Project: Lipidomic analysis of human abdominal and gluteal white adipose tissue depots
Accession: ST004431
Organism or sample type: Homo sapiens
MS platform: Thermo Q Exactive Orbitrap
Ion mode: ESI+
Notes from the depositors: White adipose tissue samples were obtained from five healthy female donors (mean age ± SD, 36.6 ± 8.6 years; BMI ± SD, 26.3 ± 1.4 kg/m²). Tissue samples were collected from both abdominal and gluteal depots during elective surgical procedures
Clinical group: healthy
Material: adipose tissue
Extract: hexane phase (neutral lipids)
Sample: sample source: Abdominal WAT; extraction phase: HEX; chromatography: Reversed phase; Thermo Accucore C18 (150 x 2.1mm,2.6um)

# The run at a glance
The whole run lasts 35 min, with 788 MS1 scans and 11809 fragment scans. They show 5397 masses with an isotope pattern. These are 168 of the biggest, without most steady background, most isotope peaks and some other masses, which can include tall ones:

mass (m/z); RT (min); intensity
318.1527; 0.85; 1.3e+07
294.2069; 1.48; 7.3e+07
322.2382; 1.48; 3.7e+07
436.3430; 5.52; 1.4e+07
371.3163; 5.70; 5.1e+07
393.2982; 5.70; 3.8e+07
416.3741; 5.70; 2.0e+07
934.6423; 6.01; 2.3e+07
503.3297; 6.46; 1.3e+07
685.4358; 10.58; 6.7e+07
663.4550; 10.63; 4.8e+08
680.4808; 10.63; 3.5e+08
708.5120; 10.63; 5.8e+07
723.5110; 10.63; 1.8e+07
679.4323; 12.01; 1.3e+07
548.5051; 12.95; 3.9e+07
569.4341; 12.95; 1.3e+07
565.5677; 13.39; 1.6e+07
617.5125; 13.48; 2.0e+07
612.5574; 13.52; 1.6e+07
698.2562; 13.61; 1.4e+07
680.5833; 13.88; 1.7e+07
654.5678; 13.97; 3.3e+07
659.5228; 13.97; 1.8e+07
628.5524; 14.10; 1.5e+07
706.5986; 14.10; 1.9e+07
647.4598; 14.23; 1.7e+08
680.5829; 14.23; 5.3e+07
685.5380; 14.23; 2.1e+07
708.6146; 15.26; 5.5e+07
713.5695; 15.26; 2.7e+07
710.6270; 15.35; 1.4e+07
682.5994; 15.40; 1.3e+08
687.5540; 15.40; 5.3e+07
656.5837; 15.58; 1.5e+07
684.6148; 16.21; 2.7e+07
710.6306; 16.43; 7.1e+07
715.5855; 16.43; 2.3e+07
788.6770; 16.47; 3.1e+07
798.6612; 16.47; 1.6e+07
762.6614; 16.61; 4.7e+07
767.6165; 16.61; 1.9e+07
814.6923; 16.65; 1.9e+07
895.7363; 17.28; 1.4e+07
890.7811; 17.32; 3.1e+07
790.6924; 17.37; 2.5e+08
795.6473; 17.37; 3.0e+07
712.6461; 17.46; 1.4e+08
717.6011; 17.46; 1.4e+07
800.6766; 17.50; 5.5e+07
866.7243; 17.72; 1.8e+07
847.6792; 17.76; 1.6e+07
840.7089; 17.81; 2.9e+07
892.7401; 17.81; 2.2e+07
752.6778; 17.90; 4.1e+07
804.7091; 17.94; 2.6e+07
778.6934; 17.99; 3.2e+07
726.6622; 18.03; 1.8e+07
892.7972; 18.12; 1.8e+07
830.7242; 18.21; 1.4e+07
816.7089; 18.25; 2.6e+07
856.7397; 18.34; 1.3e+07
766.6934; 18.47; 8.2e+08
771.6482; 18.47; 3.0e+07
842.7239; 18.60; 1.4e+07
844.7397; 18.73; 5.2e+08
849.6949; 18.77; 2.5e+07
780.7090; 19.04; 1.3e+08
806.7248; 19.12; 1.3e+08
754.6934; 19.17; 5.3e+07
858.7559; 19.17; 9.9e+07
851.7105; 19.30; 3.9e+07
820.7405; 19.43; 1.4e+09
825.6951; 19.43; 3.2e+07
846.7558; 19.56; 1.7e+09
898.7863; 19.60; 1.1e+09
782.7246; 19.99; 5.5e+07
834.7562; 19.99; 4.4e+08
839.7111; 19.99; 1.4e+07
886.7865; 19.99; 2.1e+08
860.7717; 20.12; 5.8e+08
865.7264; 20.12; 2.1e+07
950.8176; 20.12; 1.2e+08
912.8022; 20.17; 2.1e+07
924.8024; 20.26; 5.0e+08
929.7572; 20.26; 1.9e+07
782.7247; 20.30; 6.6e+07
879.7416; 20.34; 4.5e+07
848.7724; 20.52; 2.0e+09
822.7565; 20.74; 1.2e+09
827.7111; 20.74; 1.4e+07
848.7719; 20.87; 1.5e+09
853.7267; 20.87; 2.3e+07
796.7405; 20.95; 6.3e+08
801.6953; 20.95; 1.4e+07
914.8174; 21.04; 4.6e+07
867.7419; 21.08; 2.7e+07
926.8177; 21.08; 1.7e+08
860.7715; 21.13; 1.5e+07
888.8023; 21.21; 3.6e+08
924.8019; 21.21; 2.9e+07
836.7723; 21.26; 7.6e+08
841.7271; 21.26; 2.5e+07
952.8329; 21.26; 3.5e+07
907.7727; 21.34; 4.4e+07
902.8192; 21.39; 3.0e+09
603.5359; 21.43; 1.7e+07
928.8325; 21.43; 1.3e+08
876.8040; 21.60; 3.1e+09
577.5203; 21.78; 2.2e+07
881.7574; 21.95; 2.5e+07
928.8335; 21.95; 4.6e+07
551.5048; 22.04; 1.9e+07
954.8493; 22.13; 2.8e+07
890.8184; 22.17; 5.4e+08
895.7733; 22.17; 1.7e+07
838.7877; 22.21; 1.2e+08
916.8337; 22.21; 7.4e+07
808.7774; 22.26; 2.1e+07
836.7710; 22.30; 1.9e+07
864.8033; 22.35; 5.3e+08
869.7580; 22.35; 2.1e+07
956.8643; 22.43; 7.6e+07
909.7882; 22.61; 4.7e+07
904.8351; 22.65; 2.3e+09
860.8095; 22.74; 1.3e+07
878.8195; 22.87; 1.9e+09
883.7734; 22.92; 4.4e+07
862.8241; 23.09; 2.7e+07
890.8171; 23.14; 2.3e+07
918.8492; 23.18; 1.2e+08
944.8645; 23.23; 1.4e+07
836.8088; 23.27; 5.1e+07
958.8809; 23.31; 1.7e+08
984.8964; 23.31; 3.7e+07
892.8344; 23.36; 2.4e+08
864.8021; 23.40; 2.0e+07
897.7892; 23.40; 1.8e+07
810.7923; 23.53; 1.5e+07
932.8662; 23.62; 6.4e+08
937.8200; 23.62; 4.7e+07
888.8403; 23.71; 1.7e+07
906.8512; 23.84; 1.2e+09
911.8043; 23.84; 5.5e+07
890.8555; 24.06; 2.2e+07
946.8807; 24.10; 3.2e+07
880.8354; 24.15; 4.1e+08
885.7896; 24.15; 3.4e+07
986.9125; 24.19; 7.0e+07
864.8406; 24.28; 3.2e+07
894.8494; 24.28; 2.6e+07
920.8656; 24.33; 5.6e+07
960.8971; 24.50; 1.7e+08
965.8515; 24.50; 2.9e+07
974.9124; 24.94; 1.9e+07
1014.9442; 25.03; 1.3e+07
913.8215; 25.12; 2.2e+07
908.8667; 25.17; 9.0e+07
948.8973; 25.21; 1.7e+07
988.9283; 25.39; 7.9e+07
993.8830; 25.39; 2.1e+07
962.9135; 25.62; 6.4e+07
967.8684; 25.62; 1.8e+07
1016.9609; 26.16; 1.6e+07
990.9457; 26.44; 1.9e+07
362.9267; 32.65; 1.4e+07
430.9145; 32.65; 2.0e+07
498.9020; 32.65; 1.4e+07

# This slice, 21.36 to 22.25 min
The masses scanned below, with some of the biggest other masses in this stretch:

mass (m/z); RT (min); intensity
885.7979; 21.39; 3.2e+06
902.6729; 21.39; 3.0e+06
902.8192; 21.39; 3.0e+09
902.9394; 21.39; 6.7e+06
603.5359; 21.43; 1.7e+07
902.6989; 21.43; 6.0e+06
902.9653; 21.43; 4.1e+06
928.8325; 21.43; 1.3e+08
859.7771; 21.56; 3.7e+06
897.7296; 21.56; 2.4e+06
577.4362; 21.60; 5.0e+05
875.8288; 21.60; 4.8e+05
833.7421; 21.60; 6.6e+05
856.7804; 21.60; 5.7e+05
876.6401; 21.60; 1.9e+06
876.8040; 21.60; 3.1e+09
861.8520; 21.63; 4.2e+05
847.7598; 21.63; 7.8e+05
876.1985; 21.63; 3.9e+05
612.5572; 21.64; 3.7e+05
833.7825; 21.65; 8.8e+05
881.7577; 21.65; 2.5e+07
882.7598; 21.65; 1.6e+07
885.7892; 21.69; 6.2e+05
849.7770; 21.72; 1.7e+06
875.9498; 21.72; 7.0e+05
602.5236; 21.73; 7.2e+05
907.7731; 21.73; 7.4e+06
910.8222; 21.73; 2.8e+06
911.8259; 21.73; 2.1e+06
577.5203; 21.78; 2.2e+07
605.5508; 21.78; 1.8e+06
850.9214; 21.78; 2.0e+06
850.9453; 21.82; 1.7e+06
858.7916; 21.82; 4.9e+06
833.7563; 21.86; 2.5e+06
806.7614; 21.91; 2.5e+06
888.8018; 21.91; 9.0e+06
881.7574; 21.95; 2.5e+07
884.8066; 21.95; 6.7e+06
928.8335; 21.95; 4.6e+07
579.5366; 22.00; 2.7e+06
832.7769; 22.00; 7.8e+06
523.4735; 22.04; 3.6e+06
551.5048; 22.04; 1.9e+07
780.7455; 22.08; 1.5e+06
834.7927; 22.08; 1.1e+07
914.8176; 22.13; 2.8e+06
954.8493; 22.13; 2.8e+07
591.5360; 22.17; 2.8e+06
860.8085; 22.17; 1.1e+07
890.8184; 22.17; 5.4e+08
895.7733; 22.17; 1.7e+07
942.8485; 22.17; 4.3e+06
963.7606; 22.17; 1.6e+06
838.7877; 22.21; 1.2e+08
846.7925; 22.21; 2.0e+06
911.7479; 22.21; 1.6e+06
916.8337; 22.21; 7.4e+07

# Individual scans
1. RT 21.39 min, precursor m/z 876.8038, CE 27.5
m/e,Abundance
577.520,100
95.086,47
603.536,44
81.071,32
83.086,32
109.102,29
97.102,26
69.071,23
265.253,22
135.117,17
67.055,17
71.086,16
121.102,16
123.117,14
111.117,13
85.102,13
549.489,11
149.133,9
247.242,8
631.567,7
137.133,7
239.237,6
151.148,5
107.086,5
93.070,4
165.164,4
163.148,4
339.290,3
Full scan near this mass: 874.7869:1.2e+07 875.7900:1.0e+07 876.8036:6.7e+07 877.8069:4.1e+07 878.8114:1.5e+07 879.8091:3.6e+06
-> Lipid: TG 52:2 (C55H102O6, [M+NH4]+).
Assigned peaks:
  603.536 C39H71O4+
  577.520 C37H69O4+
  549.489 C35H65O4+
  247.242 C18H31+
  239.237 C16H31O+
  165.164 C12H21+
  151.148 C11H19+
  111.117 C8H15+
  109.102 C8H13+
  107.086 C8H11+
  97.102 C7H13+
  95.086 C7H11+
  93.070 C7H9+
  85.102 C6H13+
  83.086 C6H11+
  81.071 C6H9+
  71.086 C5H11+
  69.071 C5H9+
  67.055 C5H7+

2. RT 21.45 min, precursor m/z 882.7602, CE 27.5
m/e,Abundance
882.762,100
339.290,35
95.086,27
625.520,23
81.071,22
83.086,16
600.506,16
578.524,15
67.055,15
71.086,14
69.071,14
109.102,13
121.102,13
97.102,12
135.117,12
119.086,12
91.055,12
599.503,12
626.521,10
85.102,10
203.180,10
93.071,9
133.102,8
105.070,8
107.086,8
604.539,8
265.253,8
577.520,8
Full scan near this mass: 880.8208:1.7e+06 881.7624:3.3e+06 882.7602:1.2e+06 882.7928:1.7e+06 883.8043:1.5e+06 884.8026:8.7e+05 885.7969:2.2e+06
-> Best ion formula, uncertain: C55H102NaO6+. The spectrum may be mixed.

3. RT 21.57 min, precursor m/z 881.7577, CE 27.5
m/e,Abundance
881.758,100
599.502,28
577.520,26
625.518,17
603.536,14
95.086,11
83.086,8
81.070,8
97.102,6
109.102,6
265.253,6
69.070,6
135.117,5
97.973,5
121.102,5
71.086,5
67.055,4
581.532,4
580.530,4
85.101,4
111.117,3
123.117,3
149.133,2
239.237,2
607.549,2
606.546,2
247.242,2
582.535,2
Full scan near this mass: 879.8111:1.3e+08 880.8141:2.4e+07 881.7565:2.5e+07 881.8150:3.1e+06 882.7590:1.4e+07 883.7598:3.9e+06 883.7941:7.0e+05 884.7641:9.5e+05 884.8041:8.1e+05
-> Appears at about the same time as scan 1, and the two masses fit one molecule, C55H102O6, as [M+NH4]+ there and [M+Na]+ here. So this ion is probably C55H102NaO6+.
Assigned peaks:
  881.758 C55H102NaO6+ precursor
  625.518 C39H70NaO4+
  599.502 C37H68NaO4+
  581.532 C40H69O2+
  265.253 C18H33O+
  247.242 C18H31+
  239.237 C16H31O+
  111.117 C8H15+
  109.102 C8H13+
  97.102 C7H13+
  95.086 C7H11+
  85.101 C6H13+
  83.086 C6H11+
  81.070 C6H9+
  71.086 C5H11+
  69.070 C5H9+
  67.055 C5H7+

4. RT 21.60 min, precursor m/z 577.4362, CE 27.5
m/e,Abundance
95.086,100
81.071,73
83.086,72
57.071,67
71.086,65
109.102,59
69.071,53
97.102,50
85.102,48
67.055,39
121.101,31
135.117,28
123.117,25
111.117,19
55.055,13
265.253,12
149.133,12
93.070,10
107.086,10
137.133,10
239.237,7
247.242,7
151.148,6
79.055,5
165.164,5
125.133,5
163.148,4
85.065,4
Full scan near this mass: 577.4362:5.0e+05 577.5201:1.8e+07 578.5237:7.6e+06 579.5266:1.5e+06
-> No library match. Ranked ion formulas (unconfirmed): C37H57N2O3+ 0.09. Low-mass fragments fit 111.117 C8H15+, 109.102 C8H13+, 107.086 C8H11+, 97.102 C7H13+, 95.086 C7H11+, 93.070 C7H9+, 85.102 C6H13+, 83.086 C6H11+, 81.071 C6H9+, 79.055 C6H7+, 71.086 C5H11+, 69.071 C5H9+, 67.055 C5H7+, 57.071 C4H9+, 55.055 C4H7+. The spectrum may be mixed.

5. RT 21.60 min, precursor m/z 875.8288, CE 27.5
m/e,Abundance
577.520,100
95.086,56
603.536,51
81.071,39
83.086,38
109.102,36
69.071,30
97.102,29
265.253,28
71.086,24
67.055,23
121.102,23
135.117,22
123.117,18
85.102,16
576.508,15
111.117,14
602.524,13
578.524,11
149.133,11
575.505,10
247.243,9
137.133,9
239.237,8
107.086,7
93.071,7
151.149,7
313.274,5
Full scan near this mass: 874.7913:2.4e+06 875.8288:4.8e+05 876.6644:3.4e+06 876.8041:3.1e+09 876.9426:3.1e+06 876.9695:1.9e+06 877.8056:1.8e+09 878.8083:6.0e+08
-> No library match. Formula: undetermined. Low-mass fragments fit 151.149 C11H19+, 111.117 C8H15+, 109.102 C8H13+, 107.086 C8H11+, 97.102 C7H13+, 95.086 C7H11+, 93.071 C7H9+, 85.102 C6H13+, 83.086 C6H11+, 81.071 C6H9+, 71.086 C5H11+, 69.071 C5H9+, 67.055 C5H7+. The spectrum may be mixed.

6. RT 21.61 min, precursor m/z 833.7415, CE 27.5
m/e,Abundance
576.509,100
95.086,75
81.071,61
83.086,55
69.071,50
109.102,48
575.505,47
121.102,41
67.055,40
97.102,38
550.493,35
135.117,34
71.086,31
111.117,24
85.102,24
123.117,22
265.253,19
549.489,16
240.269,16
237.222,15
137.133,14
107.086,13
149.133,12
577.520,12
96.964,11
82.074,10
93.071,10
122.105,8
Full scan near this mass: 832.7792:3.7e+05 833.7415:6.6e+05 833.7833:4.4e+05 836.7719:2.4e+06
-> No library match. Formula: undetermined. Low-mass fragments fit 111.117 C8H15+, 109.102 C8H13+, 107.086 C8H11+, 97.102 C7H13+, 95.086 C7H11+, 93.071 C7H9+, 85.102 C6H13+, 83.086 C6H11+, 81.071 C6H9+, 71.086 C5H11+, 69.071 C5H9+, 67.055 C5H7+.

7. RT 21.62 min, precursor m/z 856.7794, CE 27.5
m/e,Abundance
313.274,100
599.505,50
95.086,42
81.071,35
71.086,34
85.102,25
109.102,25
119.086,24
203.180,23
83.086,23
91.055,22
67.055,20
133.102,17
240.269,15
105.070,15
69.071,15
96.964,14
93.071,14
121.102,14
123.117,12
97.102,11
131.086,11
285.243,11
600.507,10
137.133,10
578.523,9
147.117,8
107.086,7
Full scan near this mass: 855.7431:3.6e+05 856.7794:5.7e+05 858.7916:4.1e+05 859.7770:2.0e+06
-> Best ion formula, uncertain: C55H102NO5+.
Assigned peaks:
  599.505 C39H67O4+
  313.274 C19H37O3+
  285.243 C17H33O3+
  240.269 C16H34N+
  203.180 C15H23+
  147.117 C11H15+
  133.102 C10H13+
  131.086 C10H11+
  119.086 C9H11+
  109.102 C8H13+
  107.086 C8H11+
  105.070 C8H9+
  97.102 C7H13+
  95.086 C7H11+
  93.071 C7H9+
  91.055 C7H7+
  85.102 C6H13+
  83.086 C6H11+
  81.071 C6H9+
  71.086 C5H11+
  69.071 C5H9+
  67.055 C5H7+

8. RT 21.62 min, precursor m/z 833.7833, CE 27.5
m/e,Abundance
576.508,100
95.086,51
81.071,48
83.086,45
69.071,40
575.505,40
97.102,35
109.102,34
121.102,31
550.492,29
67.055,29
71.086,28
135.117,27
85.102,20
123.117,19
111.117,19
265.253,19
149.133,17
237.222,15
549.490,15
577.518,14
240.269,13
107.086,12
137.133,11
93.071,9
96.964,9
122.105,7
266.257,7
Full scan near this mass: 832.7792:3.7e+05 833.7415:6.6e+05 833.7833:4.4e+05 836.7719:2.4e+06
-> Composition C53H102NO5+; not identified further. The selected precursor is its M+1 isotope peak. (p = 0.97) The spectrum may be mixed.

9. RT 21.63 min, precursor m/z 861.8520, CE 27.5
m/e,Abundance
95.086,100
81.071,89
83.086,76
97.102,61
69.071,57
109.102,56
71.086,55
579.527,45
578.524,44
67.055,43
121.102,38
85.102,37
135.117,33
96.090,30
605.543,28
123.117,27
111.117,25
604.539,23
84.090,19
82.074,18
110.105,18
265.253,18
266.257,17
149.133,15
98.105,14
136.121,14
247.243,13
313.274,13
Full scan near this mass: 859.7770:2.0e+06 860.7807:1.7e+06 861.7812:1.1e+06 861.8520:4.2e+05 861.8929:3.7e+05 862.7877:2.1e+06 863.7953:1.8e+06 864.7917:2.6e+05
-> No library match. Formula: undetermined. Low-mass fragments fit 111.117 C8H15+, 109.102 C8H13+, 97.102 C7H13+, 95.086 C7H11+, 85.102 C6H13+, 83.086 C6H11+, 81.071 C6H9+, 71.086 C5H11+, 69.071 C5H9+, 67.055 C5H7+. The spectrum may be mixed.

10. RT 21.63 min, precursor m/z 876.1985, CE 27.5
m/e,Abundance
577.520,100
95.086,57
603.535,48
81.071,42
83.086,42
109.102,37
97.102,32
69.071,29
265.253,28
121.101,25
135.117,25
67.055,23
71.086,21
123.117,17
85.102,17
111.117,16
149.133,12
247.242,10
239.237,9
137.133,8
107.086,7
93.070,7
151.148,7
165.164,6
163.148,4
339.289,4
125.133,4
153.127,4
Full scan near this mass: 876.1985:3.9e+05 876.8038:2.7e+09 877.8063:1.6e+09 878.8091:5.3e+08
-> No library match. Formula: undetermined. Low-mass fragments fit 111.117 C8H15+, 109.102 C8H13+, 107.086 C8H11+, 97.102 C7H13+, 95.086 C7H11+, 93.070 C7H9+, 85.102 C6H13+, 83.086 C6H11+, 81.071 C6H9+, 71.086 C5H11+, 69.071 C5H9+, 67.055 C5H7+. The spectrum may be mixed.

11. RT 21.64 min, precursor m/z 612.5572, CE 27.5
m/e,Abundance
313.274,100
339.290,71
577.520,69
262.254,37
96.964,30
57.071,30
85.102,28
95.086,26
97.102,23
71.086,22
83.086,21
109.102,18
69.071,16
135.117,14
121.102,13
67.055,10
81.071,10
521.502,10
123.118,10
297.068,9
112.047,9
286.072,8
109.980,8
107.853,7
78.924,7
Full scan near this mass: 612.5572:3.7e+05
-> Composition C37H74NO5+; not identified further. (p = 1.00).
Assigned peaks:
  577.520 C37H69O4+ loss of H2O + NH3
  339.290 C21H39O3+
  262.254 C18H32N+
  109.102 C8H13+
  97.102 C7H13+
  95.086 C7H11+
  85.102 C6H13+
  83.086 C6H11+
  81.071 C6H9+
  71.086 C5H11+
  69.071 C5H9+
  67.055 C5H7+
  57.071 C4H9+

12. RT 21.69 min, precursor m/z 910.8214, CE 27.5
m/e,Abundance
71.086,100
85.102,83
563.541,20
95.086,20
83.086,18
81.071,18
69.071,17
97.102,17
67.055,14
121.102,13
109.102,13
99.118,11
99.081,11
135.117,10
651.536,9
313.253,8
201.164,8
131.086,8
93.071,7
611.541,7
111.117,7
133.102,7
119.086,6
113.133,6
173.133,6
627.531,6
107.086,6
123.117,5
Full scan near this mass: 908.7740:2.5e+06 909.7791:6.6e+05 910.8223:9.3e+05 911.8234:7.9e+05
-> Best ion formula, uncertain: C59H108NO5+. (p = 0.52).
Assigned peaks:
  611.541 C41H71O3+
  563.541 C37H71O3+
  313.253 C22H33O+
  201.164 C15H21+
  173.133 C13H17+
  133.102 C10H13+
  131.086 C10H11+
  119.086 C9H11+
  113.133 C8H17+
  111.117 C8H15+
  109.102 C8H13+
  107.086 C8H11+
  99.118 C7H15+
  99.081 C6H11O+
  97.102 C7H13+
  95.086 C7H11+
  93.071 C7H9+
  85.102 C6H13+
  83.086 C6H11+
  81.071 C6H9+
  71.086 C5H11+
  69.071 C5H9+
  67.055 C5H7+

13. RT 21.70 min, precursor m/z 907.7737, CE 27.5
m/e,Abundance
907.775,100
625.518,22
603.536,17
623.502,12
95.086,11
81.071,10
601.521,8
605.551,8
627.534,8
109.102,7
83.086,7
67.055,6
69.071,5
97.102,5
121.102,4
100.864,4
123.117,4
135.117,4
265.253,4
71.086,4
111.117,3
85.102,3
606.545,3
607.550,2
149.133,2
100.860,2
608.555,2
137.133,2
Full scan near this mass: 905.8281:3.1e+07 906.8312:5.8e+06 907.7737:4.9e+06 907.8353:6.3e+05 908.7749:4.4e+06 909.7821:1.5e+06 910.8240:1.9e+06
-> C57H104NaO6+; most likely C57H104O6 as [M+Na]+. No structure assigned. (p = 0.96).
Assigned peaks:
  907.775 C57H104NaO6+ precursor
  627.534 C39H72NaO4+
  625.518 C39H70NaO4+
  623.502 C39H68NaO4+
  607.550 C42H71O2+
  265.253 C18H33O+
  111.117 C8H15+
  109.102 C8H13+
  97.102 C7H13+
  95.086 C7H11+
  85.102 C6H13+
  83.086 C6H11+
  81.071 C6H9+
  71.086 C5H11+
  69.071 C5H9+
  67.055 C5H7+

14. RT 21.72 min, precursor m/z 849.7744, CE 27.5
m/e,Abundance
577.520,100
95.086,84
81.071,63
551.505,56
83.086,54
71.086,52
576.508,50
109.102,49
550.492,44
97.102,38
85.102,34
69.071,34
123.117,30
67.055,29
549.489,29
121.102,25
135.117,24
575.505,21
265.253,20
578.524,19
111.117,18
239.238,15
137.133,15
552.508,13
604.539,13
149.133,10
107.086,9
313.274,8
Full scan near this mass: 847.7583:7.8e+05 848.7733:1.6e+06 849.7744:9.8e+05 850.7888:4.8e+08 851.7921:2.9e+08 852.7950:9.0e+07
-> Best ion formula, uncertain: C53H102NO6+.

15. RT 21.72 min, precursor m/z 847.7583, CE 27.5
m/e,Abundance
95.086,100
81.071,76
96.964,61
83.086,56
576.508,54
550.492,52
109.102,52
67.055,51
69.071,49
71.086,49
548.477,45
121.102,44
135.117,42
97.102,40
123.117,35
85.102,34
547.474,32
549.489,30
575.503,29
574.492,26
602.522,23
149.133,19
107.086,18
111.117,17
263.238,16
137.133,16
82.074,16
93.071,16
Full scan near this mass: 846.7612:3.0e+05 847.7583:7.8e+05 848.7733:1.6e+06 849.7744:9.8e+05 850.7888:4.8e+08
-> Best ion formula, uncertain: C53H100NO6+.

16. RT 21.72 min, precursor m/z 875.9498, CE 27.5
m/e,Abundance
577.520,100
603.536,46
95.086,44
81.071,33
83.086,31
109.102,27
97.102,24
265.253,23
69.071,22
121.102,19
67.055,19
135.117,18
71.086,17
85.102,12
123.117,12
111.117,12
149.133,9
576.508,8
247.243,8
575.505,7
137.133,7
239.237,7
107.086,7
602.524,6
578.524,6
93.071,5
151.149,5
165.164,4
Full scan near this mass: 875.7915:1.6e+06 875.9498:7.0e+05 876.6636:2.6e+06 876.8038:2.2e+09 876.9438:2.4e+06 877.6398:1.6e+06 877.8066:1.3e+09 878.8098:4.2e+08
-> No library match. Formula: undetermined. Low-mass fragments fit 111.117 C8H15+, 109.102 C8H13+, 107.086 C8H11+, 97.102 C7H13+, 95.086 C7H11+, 93.071 C7H9+, 85.102 C6H13+, 83.086 C6H11+, 81.071 C6H9+, 71.086 C5H11+, 69.071 C5H9+, 67.055 C5H7+. The spectrum may be mixed.

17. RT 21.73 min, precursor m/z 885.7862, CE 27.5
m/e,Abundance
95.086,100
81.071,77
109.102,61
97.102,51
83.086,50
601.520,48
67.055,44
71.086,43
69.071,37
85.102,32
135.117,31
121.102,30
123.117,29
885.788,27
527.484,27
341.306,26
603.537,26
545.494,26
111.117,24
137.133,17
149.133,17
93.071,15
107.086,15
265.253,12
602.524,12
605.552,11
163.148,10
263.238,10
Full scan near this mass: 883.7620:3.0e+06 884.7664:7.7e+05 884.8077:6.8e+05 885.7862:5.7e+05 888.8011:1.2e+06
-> Elutes with scan 13, and the two masses fit one molecule, C57H104O6, as [M+Na]+ there and [M+H]+ here. From this scan alone: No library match. Formula: undetermined. Low-mass fragments fit 163.148 C12H19+, 111.117 C8H15+, 109.102 C8H13+, 107.086 C8H11+, 97.102 C7H13+, 95.086 C7H11+, 93.071 C7H9+, 85.102 C6H13+, 83.086 C6H11+, 81.071 C6H9+, 71.086 C5H11+, 69.071 C5H9+, 67.055 C5H7+.

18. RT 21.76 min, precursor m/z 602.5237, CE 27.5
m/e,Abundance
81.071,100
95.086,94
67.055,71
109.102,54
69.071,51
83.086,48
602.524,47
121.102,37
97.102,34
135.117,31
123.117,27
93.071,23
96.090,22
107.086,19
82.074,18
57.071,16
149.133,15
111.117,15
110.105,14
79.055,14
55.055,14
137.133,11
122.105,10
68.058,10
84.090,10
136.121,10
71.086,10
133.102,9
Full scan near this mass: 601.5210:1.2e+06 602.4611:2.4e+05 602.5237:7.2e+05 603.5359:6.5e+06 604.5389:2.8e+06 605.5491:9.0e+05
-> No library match. Formula: undetermined. Low-mass fragments fit 133.102 C10H13+, 111.117 C8H15+, 109.102 C8H13+, 107.086 C8H11+, 97.102 C7H13+, 95.086 C7H11+, 93.071 C7H9+, 83.086 C6H11+, 81.071 C6H9+, 79.055 C6H7+, 71.086 C5H11+, 69.071 C5H9+, 67.055 C5H7+.

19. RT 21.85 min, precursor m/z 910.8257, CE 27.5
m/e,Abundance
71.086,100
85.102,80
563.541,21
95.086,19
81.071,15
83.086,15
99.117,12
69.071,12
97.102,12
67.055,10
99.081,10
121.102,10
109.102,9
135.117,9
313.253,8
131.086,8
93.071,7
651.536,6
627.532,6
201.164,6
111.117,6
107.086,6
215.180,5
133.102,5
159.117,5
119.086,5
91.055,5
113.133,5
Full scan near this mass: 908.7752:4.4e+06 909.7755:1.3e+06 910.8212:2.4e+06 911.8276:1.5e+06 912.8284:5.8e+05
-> Best ion formula, uncertain: C59H108NO5+. (p = 0.52).
Assigned peaks:
  563.541 C37H71O3+
  313.253 C22H33O+
  215.180 C16H23+
  201.164 C15H21+
  159.117 C12H15+
  133.102 C10H13+
  131.086 C10H11+
  119.086 C9H11+
  113.133 C8H17+
  111.117 C8H15+
  109.102 C8H13+
  107.086 C8H11+
  99.117 C7H15+
  99.081 C6H11O+
  97.102 C7H13+
  95.086 C7H11+
  93.071 C7H9+
  91.055 C7H7+
  85.102 C6H13+
  83.086 C6H11+
  81.071 C6H9+
  71.086 C5H11+
  69.071 C5H9+
  67.055 C5H7+

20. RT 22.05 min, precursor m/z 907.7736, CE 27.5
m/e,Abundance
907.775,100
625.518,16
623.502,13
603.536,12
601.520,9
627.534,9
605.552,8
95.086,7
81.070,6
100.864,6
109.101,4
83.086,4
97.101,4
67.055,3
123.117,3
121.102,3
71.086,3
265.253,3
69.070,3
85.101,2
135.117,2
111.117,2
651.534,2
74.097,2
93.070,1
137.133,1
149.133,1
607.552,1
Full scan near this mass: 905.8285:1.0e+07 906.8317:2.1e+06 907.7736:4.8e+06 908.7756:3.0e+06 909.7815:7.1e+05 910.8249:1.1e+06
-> C57H104NaO6+; most likely C57H104O6 as [M+Na]+. No structure assigned. (p = 0.90).
Assigned peaks:
  907.775 C57H104NaO6+ precursor
  651.534 C41H72NaO4+
  627.534 C39H72NaO4+
  625.518 C39H70NaO4+
  623.502 C39H68NaO4+
  265.253 C18H33O+
  111.117 C8H15+
  109.101 C8H13+
  97.101 C7H13+
  95.086 C7H11+
  93.070 C7H9+
  85.101 C6H13+
  83.086 C6H11+
  81.070 C6H9+
  71.086 C5H11+
  69.070 C5H9+
  67.055 C5H7+

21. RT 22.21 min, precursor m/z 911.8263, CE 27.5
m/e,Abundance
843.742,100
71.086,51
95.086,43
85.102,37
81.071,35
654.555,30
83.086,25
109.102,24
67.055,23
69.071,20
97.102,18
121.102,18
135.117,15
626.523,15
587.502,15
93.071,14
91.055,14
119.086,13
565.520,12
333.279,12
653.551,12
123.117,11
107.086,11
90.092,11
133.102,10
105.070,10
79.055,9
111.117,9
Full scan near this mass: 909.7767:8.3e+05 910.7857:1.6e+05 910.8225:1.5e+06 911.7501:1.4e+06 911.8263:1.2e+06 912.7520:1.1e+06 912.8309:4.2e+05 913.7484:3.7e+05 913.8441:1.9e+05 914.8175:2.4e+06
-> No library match. Formula: undetermined. Low-mass fragments fit 133.102 C10H13+, 119.086 C9H11+, 111.117 C8H15+, 109.102 C8H13+, 107.086 C8H11+, 105.070 C8H9+, 97.102 C7H13+, 95.086 C7H11+, 93.071 C7H9+, 91.055 C7H7+, 90.092 C4H12NO+, 85.102 C6H13+, 83.086 C6H11+, 81.071 C6H9+, 79.055 C6H7+, 71.086 C5H11+, 69.071 C5H9+, 67.055 C5H7+. The spectrum may be mixed.

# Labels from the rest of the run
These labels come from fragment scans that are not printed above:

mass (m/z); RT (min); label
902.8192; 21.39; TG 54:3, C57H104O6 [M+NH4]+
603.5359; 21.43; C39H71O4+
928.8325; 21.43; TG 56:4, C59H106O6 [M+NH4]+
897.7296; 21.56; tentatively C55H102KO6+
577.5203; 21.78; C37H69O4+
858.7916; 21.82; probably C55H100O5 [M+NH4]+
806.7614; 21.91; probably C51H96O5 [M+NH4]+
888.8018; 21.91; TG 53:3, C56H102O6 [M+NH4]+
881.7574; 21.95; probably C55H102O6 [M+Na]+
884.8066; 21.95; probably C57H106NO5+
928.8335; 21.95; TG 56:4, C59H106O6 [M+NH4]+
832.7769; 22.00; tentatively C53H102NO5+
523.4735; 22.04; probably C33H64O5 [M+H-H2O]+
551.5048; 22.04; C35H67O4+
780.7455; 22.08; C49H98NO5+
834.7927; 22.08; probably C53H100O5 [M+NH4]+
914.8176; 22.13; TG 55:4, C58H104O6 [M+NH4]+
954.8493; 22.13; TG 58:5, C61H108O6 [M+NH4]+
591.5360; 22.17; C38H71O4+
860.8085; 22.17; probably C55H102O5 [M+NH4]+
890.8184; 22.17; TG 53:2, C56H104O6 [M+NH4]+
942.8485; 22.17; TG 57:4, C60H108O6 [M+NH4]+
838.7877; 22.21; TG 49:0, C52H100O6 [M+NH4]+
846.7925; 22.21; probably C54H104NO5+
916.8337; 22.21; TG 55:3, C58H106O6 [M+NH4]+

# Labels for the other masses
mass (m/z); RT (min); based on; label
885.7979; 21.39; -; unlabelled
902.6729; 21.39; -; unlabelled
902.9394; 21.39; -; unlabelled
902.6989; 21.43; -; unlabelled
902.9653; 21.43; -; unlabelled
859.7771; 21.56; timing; probably [M+H]+ of the molecule that gives 876.8040 (TG 52:2)
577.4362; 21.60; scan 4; unlabelled
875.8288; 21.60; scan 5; unlabelled
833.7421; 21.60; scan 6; unlabelled
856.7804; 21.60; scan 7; tentatively C55H102NO5+
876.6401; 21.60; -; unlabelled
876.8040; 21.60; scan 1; TG 52:2, C55H102O6 [M+NH4]+
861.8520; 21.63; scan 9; unlabelled
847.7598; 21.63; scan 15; perhaps an isotope peak of C53H100NO6+
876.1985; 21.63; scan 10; unlabelled
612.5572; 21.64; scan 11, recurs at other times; C37H74NO5+ (perhaps background, or a peak's tail)
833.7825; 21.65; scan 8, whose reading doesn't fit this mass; unlabelled
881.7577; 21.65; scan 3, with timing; probably [M+Na]+ of the molecule that gives 876.8040 (TG 52:2)
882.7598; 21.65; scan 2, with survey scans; probably an isotope peak of 881.7577
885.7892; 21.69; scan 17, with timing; probably [M+H]+ of the molecule that gives 907.7731 (C57H104O6)
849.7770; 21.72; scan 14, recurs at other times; perhaps an isotope peak of C53H102NO6+ (perhaps background, or a peak's tail)
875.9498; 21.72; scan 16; unlabelled
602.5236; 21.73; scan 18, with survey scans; probably an isotope peak of 601.5206
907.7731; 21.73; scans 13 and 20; probably C57H104O6 [M+Na]+
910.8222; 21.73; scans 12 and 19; tentatively C59H108NO5+
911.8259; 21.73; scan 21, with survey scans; probably an isotope peak of 910.8222
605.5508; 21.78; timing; probably an in-source fragment of the molecule that gives 907.7731 (C57H104O6)
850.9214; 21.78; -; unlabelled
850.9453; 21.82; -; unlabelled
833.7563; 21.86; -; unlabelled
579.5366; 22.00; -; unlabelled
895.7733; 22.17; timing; probably [M+Na]+ of the molecule that gives 890.8184 (TG 53:2)
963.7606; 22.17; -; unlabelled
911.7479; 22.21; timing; probably [M+K]+ of the molecule that gives 890.8184 (TG 53:2)

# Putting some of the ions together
- At 21.60 min, 3 masses probably come from one molecule, TG 52:2 (C55H102O6): 876.8040 [M+NH4]+, 859.7771 [M+H]+ and 881.7577 [M+Na]+.
- At 21.73 min, 3 masses probably come from one molecule, C57H104O6: 907.7731 [M+Na]+, 885.7892 [M+H]+ and 605.5508 fragment.
- At 22.17 min, 3 masses probably come from one molecule, TG 53:2 (C56H104O6): 890.8184 [M+NH4]+, 895.7733 [M+Na]+ and 911.7479 [M+K]+.